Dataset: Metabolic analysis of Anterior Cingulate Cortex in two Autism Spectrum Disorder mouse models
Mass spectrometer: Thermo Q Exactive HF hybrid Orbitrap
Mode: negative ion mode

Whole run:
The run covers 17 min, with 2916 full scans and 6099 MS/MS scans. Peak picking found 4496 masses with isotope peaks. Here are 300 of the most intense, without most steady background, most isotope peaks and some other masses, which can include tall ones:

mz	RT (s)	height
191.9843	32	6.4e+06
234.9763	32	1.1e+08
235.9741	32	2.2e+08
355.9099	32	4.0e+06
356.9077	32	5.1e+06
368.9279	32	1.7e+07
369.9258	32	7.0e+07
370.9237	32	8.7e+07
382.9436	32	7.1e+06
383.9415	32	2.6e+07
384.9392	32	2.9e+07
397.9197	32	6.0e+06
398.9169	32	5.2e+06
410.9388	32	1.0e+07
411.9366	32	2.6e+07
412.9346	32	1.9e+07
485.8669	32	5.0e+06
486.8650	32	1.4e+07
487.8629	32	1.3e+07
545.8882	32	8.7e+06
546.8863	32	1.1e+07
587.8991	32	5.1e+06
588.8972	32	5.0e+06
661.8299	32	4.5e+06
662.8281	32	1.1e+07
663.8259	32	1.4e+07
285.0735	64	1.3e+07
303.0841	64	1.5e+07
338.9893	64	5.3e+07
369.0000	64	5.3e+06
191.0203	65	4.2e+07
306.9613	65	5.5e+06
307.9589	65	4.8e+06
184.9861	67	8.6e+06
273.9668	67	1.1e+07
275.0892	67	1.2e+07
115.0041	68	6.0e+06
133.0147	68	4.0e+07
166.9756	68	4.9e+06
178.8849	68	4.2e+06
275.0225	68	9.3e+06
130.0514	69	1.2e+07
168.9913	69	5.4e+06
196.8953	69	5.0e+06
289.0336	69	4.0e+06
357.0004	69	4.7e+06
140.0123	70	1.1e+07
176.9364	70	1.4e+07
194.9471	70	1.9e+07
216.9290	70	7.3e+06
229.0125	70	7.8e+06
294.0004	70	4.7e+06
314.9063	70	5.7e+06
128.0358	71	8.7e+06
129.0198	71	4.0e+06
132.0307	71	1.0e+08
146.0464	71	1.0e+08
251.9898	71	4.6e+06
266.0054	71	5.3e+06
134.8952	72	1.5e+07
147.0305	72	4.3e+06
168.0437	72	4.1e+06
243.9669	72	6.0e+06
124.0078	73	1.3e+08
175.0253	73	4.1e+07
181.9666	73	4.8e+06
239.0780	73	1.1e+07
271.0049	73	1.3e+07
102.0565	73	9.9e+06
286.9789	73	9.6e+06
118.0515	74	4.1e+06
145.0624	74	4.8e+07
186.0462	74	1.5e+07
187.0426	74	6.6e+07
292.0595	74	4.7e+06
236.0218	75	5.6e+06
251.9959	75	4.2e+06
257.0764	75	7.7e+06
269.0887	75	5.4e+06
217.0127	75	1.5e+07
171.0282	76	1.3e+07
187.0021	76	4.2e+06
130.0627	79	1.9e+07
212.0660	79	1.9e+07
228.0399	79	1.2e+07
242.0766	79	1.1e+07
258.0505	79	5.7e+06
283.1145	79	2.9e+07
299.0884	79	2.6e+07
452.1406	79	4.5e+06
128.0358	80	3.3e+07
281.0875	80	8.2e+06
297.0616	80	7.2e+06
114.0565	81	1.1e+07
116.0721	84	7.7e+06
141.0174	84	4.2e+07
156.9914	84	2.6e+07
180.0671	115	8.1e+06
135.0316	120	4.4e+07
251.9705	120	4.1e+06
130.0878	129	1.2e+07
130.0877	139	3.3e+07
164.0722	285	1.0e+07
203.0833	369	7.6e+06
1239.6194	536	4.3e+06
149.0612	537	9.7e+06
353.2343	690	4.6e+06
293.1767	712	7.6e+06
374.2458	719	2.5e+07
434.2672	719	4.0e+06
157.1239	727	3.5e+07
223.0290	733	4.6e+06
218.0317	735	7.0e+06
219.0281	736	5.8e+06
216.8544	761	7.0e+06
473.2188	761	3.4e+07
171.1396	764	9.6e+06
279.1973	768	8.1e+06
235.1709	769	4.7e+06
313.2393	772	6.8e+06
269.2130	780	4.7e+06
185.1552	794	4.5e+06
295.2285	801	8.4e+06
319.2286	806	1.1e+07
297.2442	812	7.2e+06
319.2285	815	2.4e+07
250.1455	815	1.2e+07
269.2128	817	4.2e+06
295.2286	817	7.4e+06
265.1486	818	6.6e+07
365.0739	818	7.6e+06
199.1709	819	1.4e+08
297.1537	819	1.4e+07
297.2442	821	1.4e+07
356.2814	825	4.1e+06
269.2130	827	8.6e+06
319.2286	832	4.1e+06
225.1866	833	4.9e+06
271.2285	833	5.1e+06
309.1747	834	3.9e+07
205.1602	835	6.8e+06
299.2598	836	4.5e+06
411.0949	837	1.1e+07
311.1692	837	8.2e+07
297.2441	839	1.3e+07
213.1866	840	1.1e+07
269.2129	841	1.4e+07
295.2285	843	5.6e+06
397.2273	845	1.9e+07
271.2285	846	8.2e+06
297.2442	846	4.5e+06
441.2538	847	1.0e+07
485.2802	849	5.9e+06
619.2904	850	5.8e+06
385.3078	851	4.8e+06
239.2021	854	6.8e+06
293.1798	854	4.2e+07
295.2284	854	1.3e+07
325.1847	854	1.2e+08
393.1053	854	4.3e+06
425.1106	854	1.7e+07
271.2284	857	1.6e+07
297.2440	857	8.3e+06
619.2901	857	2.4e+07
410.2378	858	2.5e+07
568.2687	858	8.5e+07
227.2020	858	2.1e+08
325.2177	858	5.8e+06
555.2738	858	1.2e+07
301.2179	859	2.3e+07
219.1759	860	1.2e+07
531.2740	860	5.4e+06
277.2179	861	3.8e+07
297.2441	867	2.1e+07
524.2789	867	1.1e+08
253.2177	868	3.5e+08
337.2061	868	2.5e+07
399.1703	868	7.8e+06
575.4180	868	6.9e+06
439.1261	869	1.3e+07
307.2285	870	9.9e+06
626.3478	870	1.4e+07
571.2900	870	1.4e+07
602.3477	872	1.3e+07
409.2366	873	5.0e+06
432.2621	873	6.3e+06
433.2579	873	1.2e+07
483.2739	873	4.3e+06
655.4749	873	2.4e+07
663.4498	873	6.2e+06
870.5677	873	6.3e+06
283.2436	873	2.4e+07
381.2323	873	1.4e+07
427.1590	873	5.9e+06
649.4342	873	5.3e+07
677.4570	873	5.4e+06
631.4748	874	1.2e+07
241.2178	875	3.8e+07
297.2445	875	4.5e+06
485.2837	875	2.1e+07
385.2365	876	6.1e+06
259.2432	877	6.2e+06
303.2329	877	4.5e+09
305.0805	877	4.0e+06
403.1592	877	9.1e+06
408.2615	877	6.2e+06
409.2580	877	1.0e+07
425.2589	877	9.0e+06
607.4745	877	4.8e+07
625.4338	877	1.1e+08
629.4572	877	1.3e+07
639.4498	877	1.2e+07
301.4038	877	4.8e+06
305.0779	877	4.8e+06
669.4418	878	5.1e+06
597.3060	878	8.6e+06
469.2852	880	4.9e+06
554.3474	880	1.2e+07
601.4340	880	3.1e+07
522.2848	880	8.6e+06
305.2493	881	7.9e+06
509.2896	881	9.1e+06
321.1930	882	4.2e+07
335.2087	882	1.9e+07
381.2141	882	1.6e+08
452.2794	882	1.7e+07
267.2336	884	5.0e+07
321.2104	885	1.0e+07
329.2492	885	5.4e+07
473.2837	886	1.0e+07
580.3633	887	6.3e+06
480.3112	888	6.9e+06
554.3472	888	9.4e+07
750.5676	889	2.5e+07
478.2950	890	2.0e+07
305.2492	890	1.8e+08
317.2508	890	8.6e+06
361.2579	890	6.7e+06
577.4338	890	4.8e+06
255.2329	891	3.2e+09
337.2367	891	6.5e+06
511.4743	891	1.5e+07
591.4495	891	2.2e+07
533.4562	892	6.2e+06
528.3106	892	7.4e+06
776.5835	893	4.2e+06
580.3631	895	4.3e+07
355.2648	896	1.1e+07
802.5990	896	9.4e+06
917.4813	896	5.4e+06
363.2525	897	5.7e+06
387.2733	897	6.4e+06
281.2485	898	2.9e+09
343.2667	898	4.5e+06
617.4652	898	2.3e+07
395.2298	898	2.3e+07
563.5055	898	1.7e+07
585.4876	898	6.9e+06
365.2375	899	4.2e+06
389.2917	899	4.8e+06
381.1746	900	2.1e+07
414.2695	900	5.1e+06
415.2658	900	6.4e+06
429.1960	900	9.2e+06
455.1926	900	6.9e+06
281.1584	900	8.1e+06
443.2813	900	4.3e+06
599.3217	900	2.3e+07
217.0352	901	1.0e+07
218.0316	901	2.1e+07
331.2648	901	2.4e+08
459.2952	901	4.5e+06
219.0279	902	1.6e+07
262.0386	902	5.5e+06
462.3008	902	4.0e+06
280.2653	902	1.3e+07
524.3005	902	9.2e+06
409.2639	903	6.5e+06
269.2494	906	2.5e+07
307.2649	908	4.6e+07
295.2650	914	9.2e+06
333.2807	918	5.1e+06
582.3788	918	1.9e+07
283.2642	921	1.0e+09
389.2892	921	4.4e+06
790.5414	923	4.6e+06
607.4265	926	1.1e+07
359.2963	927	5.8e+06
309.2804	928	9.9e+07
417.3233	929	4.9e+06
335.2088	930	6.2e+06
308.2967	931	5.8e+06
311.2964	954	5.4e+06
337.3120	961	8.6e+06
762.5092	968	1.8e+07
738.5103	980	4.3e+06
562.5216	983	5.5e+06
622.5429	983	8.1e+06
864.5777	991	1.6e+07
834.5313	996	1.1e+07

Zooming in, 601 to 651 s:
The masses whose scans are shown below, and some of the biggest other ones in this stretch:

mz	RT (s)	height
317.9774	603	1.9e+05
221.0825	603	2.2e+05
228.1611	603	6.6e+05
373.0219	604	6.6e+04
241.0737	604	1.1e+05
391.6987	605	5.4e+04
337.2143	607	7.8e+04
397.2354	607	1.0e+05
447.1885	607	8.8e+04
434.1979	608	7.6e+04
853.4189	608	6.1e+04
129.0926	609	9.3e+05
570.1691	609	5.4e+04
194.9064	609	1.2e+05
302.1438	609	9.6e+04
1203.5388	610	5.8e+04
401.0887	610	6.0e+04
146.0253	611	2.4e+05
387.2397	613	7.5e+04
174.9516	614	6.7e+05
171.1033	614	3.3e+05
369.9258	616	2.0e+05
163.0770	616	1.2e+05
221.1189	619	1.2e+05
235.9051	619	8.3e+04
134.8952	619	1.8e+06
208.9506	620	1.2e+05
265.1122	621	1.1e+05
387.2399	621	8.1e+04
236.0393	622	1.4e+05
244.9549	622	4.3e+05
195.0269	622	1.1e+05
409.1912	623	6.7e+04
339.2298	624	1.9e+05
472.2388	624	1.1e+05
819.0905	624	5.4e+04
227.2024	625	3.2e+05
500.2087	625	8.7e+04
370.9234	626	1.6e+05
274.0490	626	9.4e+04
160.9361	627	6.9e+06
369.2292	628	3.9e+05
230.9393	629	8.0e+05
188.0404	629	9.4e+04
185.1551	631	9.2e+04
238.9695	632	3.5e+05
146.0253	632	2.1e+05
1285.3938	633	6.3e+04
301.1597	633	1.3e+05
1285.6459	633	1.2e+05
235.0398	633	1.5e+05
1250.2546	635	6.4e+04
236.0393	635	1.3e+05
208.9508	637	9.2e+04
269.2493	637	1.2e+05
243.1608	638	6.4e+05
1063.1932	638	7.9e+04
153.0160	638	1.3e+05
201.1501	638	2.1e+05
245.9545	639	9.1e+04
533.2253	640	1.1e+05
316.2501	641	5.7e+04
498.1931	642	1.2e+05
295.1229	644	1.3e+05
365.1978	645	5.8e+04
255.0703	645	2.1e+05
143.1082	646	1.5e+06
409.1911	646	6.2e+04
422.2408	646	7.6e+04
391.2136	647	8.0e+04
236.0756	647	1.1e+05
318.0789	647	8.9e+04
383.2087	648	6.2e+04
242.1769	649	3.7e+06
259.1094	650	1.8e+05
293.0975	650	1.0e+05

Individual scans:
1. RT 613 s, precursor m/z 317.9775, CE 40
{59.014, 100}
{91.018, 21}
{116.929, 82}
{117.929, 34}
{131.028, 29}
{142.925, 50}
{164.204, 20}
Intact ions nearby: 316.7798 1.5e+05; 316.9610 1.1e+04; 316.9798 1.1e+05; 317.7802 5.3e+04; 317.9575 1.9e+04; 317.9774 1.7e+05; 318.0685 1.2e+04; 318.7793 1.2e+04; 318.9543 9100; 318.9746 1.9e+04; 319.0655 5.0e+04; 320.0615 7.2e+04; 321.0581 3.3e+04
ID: Reads as inorganic or metal-containing ion.

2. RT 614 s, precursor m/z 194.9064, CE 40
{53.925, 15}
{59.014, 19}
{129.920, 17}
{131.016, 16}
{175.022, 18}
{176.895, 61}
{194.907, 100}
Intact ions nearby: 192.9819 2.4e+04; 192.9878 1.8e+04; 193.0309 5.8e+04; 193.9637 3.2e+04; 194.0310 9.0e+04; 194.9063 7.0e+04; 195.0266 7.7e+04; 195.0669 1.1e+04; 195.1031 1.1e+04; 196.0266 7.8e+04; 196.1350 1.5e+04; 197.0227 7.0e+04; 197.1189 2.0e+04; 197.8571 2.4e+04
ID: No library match. Formula: undetermined. Precursor loses H2O to 176.895. The spectrum may be mixed.

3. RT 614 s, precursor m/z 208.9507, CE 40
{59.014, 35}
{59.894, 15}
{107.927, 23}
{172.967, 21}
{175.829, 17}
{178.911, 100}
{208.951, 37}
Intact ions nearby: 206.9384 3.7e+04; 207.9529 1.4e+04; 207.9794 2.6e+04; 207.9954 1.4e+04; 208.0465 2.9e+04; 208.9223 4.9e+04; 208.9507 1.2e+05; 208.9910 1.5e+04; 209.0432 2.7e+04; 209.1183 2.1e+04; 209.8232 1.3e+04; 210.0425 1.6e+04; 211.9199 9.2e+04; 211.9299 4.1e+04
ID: Reads as inorganic or metal-containing ion. This scan alone may not settle the call.

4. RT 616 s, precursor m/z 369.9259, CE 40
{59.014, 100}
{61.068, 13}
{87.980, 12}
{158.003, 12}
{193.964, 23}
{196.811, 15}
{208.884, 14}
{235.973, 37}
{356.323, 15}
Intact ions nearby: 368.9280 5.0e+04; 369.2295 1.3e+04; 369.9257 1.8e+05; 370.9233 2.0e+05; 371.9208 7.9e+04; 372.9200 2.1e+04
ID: Reads as inorganic or metal-containing ion. This scan alone may not settle the call.

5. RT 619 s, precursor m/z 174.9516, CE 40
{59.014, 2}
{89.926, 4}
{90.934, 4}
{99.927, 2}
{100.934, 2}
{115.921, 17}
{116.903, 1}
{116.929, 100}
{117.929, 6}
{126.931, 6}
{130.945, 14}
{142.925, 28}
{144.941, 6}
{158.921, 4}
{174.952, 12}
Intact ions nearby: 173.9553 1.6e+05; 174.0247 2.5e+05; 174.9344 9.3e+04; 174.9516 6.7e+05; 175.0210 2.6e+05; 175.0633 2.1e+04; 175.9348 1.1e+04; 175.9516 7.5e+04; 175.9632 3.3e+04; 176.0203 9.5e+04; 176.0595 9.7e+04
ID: Reads as inorganic or metal-containing ion.

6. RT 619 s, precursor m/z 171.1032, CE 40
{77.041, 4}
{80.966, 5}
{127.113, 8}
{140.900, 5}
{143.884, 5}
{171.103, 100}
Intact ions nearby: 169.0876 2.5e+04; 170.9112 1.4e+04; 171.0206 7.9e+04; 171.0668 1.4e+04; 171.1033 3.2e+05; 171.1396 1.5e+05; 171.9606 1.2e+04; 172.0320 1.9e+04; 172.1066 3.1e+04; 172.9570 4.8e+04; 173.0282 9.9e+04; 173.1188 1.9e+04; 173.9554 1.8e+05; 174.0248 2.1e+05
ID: Composition C9H15O3-; not identified further.

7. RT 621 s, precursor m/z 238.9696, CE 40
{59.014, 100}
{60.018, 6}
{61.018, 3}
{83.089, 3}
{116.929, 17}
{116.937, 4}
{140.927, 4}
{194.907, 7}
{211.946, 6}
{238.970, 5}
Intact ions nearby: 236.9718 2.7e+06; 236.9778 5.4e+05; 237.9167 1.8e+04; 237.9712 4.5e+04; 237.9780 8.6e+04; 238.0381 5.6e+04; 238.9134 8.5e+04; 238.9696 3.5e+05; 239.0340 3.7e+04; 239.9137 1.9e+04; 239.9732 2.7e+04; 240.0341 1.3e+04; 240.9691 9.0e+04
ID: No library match. Ranked ion formulas (unconfirmed): C6H7O6S2- 0.60. If right, neutral C6H8O6S2, [M-H]-.

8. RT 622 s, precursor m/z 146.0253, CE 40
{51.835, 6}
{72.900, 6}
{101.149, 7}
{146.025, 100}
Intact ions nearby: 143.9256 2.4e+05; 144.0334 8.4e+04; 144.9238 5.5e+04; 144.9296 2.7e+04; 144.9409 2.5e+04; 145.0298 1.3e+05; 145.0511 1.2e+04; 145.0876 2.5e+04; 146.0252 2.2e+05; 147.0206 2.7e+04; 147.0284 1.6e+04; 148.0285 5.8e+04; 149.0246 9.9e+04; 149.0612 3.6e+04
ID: Tentative composition C8H4NO2-. This scan alone may not settle the call.

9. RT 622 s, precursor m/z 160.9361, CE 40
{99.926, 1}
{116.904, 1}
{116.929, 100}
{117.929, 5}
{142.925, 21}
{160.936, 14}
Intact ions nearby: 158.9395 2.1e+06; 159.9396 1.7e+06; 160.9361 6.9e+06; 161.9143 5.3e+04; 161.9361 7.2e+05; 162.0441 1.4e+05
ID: Reads as inorganic or metal-containing ion.

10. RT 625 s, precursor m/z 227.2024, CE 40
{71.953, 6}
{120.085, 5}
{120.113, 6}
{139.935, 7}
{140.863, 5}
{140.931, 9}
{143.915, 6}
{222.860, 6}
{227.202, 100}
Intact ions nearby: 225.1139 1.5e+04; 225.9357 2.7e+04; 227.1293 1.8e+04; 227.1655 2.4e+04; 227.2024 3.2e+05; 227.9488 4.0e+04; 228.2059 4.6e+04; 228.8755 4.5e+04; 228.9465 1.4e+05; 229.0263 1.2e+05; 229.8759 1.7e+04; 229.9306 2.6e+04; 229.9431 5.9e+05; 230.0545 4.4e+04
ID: Tentative composition C14H27O2-.

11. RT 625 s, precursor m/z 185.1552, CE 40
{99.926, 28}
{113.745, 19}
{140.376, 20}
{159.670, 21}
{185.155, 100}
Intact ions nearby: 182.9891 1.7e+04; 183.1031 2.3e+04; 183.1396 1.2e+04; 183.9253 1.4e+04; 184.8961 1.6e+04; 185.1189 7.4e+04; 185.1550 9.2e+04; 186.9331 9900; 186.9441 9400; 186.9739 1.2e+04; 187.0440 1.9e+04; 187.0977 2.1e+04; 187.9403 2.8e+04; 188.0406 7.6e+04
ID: Tentative composition C11H21O2-. This scan alone may not settle the call.

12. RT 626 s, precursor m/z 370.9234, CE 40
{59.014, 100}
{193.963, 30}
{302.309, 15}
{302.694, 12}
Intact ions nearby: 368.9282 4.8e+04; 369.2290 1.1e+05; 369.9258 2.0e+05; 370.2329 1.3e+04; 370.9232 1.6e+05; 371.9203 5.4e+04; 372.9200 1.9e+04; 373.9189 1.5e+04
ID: Reads as inorganic or metal-containing ion. This scan alone may not settle the call.

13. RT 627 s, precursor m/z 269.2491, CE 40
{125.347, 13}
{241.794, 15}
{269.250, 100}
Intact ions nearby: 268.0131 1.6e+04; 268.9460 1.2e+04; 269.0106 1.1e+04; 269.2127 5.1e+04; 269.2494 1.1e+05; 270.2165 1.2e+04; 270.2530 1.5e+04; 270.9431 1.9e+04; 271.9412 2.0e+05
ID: Composition C17H33O2-; not identified further. This scan alone may not settle the call.

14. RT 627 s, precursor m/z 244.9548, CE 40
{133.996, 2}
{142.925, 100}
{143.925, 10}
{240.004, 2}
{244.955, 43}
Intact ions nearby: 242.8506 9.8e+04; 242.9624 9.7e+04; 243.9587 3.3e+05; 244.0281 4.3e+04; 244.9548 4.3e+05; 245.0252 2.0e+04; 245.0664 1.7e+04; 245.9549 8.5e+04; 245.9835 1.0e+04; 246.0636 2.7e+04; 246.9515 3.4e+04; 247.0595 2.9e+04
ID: Reads as inorganic or metal-containing ion.

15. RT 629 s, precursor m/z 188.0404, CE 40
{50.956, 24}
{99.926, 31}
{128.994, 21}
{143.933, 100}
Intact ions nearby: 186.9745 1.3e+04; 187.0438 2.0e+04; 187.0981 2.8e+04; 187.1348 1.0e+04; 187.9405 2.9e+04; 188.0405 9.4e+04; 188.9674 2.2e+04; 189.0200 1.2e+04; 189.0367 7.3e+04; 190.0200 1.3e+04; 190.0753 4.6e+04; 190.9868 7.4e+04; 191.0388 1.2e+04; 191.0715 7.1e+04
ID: Reads as inorganic or metal-containing ion.

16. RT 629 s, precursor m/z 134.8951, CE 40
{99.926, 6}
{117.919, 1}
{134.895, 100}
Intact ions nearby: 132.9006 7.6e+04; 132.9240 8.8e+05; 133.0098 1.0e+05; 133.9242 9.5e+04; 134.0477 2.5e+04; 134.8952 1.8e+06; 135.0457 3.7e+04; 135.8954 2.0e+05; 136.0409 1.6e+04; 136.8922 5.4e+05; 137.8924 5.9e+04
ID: Reads as inorganic or metal-containing ion. This scan alone may not settle the call.

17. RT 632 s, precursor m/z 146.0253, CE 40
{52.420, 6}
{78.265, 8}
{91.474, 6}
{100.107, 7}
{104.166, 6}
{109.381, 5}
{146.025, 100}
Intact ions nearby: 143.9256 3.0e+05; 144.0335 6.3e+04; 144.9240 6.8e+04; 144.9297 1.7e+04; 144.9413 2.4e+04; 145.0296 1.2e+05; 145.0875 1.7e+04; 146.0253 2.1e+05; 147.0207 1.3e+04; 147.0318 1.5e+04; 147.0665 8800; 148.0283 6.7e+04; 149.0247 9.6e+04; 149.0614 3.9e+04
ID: Tentative composition C8H4NO2-. This scan alone may not settle the call.

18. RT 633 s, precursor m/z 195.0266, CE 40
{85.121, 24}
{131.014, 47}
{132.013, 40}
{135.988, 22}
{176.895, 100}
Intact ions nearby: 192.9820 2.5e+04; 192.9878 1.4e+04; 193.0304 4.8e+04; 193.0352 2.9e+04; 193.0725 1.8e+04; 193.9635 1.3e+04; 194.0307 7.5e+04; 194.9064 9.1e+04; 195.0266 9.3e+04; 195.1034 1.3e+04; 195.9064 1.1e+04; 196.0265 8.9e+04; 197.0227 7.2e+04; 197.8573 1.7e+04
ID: Reads as inorganic or metal-containing ion. This scan alone may not settle the call. The spectrum may be mixed.

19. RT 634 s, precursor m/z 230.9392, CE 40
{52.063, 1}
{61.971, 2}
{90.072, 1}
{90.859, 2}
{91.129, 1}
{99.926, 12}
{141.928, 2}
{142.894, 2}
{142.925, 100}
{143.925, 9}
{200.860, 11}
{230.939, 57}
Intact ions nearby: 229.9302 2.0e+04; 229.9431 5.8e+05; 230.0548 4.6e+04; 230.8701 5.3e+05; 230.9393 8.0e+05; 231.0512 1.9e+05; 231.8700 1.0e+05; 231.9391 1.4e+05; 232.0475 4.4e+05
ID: Reads as inorganic or metal-containing ion.

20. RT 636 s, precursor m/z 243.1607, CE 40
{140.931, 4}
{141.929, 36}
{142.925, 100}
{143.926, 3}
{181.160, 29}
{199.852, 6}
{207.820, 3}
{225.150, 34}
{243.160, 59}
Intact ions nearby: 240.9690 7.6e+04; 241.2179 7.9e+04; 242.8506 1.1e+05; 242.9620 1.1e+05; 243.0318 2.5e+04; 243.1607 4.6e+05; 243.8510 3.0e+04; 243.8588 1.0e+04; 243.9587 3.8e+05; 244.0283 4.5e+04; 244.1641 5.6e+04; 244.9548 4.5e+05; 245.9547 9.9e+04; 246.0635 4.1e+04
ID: Composition C13H23O4-; not identified further.

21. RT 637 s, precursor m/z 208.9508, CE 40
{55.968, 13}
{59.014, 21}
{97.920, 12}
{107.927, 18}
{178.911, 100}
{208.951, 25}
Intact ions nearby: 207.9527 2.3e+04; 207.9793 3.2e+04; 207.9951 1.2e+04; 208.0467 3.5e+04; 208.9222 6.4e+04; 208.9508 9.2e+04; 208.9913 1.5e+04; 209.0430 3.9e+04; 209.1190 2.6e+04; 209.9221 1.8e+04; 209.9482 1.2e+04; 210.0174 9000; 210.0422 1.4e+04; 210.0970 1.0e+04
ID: Reads as inorganic or metal-containing ion. This scan alone may not settle the call. The spectrum may be mixed.

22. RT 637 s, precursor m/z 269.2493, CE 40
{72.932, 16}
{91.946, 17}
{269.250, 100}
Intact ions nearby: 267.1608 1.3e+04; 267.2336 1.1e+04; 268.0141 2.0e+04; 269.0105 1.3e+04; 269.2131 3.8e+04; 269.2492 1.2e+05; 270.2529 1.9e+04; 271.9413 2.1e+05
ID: Composition C17H33O2-; not identified further. This scan alone may not settle the call.

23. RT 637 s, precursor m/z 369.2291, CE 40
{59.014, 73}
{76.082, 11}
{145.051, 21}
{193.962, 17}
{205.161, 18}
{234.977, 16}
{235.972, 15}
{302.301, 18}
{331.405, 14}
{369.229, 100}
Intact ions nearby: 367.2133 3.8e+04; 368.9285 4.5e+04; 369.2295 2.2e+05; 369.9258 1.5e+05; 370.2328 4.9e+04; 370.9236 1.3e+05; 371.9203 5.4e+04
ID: Tentative composition C20H33O6-. This scan alone may not settle the call.
Peak formulas, by exact mass: 369.229: C20H33O6- precursor | 205.161: C14H21O- | 145.051: C6H9O4- | 59.014: C2H3O2-

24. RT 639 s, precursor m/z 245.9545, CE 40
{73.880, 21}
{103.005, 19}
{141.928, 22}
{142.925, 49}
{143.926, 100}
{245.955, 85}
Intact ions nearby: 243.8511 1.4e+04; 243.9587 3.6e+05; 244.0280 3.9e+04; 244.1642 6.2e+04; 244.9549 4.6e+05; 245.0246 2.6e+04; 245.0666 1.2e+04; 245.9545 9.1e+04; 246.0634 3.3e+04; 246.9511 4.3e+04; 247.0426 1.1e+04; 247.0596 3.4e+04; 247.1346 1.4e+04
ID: Reads as inorganic or metal-containing ion.

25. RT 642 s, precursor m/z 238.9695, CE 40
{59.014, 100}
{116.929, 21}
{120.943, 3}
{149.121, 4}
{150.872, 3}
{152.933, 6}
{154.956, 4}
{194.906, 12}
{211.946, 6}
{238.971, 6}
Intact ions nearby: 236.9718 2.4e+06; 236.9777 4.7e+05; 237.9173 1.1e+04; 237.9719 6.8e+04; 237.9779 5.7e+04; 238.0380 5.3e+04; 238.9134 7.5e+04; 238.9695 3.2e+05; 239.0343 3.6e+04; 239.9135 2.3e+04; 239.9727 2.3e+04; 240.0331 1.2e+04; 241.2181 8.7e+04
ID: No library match. Ranked ion formulas (unconfirmed): C6H7O6S2- 0.65. If right, neutral C6H8O6S2, [M-H]-. Under C6H7O6S2-: fragment formulas: 152.933 C2HO4S2-, 59.014 C2H3O2-.

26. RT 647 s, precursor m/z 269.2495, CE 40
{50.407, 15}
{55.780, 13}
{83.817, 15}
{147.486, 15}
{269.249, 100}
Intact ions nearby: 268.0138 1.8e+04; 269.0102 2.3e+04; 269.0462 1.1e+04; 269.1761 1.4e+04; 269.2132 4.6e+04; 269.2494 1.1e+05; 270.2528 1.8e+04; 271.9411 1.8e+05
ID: Tentative composition C17H33O2-. This scan alone may not settle the call.

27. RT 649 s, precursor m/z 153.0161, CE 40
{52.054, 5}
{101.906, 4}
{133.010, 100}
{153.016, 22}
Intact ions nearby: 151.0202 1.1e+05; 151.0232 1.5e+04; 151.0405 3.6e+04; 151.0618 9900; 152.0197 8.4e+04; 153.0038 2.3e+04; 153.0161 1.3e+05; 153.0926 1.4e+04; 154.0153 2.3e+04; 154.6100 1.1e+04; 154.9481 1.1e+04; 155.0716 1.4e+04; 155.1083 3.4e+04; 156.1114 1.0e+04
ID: Tentative composition C8H3F2O-.

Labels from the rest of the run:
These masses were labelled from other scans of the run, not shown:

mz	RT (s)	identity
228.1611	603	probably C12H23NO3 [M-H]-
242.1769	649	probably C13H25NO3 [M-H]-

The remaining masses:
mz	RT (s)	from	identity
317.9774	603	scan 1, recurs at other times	probably an inorganic or metal-containing ion (perhaps background, or a peak's tail)
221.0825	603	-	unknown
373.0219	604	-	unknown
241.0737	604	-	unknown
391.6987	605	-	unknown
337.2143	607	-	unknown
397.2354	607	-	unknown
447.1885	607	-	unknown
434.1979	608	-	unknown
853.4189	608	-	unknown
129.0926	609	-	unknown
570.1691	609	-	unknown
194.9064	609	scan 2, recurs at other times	unknown (perhaps background, or a peak's tail)
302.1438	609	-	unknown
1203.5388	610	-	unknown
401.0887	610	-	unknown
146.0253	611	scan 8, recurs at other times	tentatively C8H4NO2- (perhaps background, or a peak's tail)
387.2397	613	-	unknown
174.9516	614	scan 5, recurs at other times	probably an inorganic or metal-containing ion (perhaps background, or a peak's tail)
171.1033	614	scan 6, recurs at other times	probably C9H15O3- (perhaps background, or a peak's tail)
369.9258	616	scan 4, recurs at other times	probably an inorganic or metal-containing ion (perhaps background, or a peak's tail)
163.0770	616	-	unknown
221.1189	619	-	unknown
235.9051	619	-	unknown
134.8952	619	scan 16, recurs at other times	probably an inorganic or metal-containing ion (perhaps background, or a peak's tail)
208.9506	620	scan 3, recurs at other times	probably an inorganic or metal-containing ion (perhaps background, or a peak's tail)
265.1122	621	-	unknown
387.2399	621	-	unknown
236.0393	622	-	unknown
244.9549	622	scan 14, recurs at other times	probably an inorganic or metal-containing ion (perhaps background, or a peak's tail)
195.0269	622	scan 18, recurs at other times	probably an inorganic or metal-containing ion (perhaps background, or a peak's tail)
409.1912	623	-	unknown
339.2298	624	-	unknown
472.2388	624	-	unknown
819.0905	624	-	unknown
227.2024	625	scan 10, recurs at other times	tentatively C14H27O2- (perhaps background, or a peak's tail)
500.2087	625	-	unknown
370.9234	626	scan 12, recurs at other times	probably an inorganic or metal-containing ion (perhaps background, or a peak's tail)
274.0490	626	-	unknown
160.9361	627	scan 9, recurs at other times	probably an inorganic or metal-containing ion (perhaps background, or a peak's tail)
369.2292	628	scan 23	tentatively C20H33O6-
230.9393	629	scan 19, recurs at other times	probably an inorganic or metal-containing ion (perhaps background, or a peak's tail)
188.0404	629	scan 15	probably an inorganic or metal-containing ion
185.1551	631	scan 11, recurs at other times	tentatively C11H21O2- (perhaps background, or a peak's tail)
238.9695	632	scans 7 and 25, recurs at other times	unknown (perhaps background, or a peak's tail)
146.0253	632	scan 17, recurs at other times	tentatively C8H4NO2- (perhaps background, or a peak's tail)
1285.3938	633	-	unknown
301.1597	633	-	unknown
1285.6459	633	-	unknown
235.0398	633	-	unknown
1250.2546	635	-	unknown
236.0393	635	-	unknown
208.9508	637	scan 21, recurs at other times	probably an inorganic or metal-containing ion (perhaps background, or a peak's tail)
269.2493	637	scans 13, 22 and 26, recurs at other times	probably C17H33O2- (perhaps background, or a peak's tail)
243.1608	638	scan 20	probably C13H23O4-
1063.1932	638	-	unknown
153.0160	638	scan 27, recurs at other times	tentatively C8H3F2O- (perhaps background, or a peak's tail)
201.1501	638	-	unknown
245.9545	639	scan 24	probably an inorganic or metal-containing ion
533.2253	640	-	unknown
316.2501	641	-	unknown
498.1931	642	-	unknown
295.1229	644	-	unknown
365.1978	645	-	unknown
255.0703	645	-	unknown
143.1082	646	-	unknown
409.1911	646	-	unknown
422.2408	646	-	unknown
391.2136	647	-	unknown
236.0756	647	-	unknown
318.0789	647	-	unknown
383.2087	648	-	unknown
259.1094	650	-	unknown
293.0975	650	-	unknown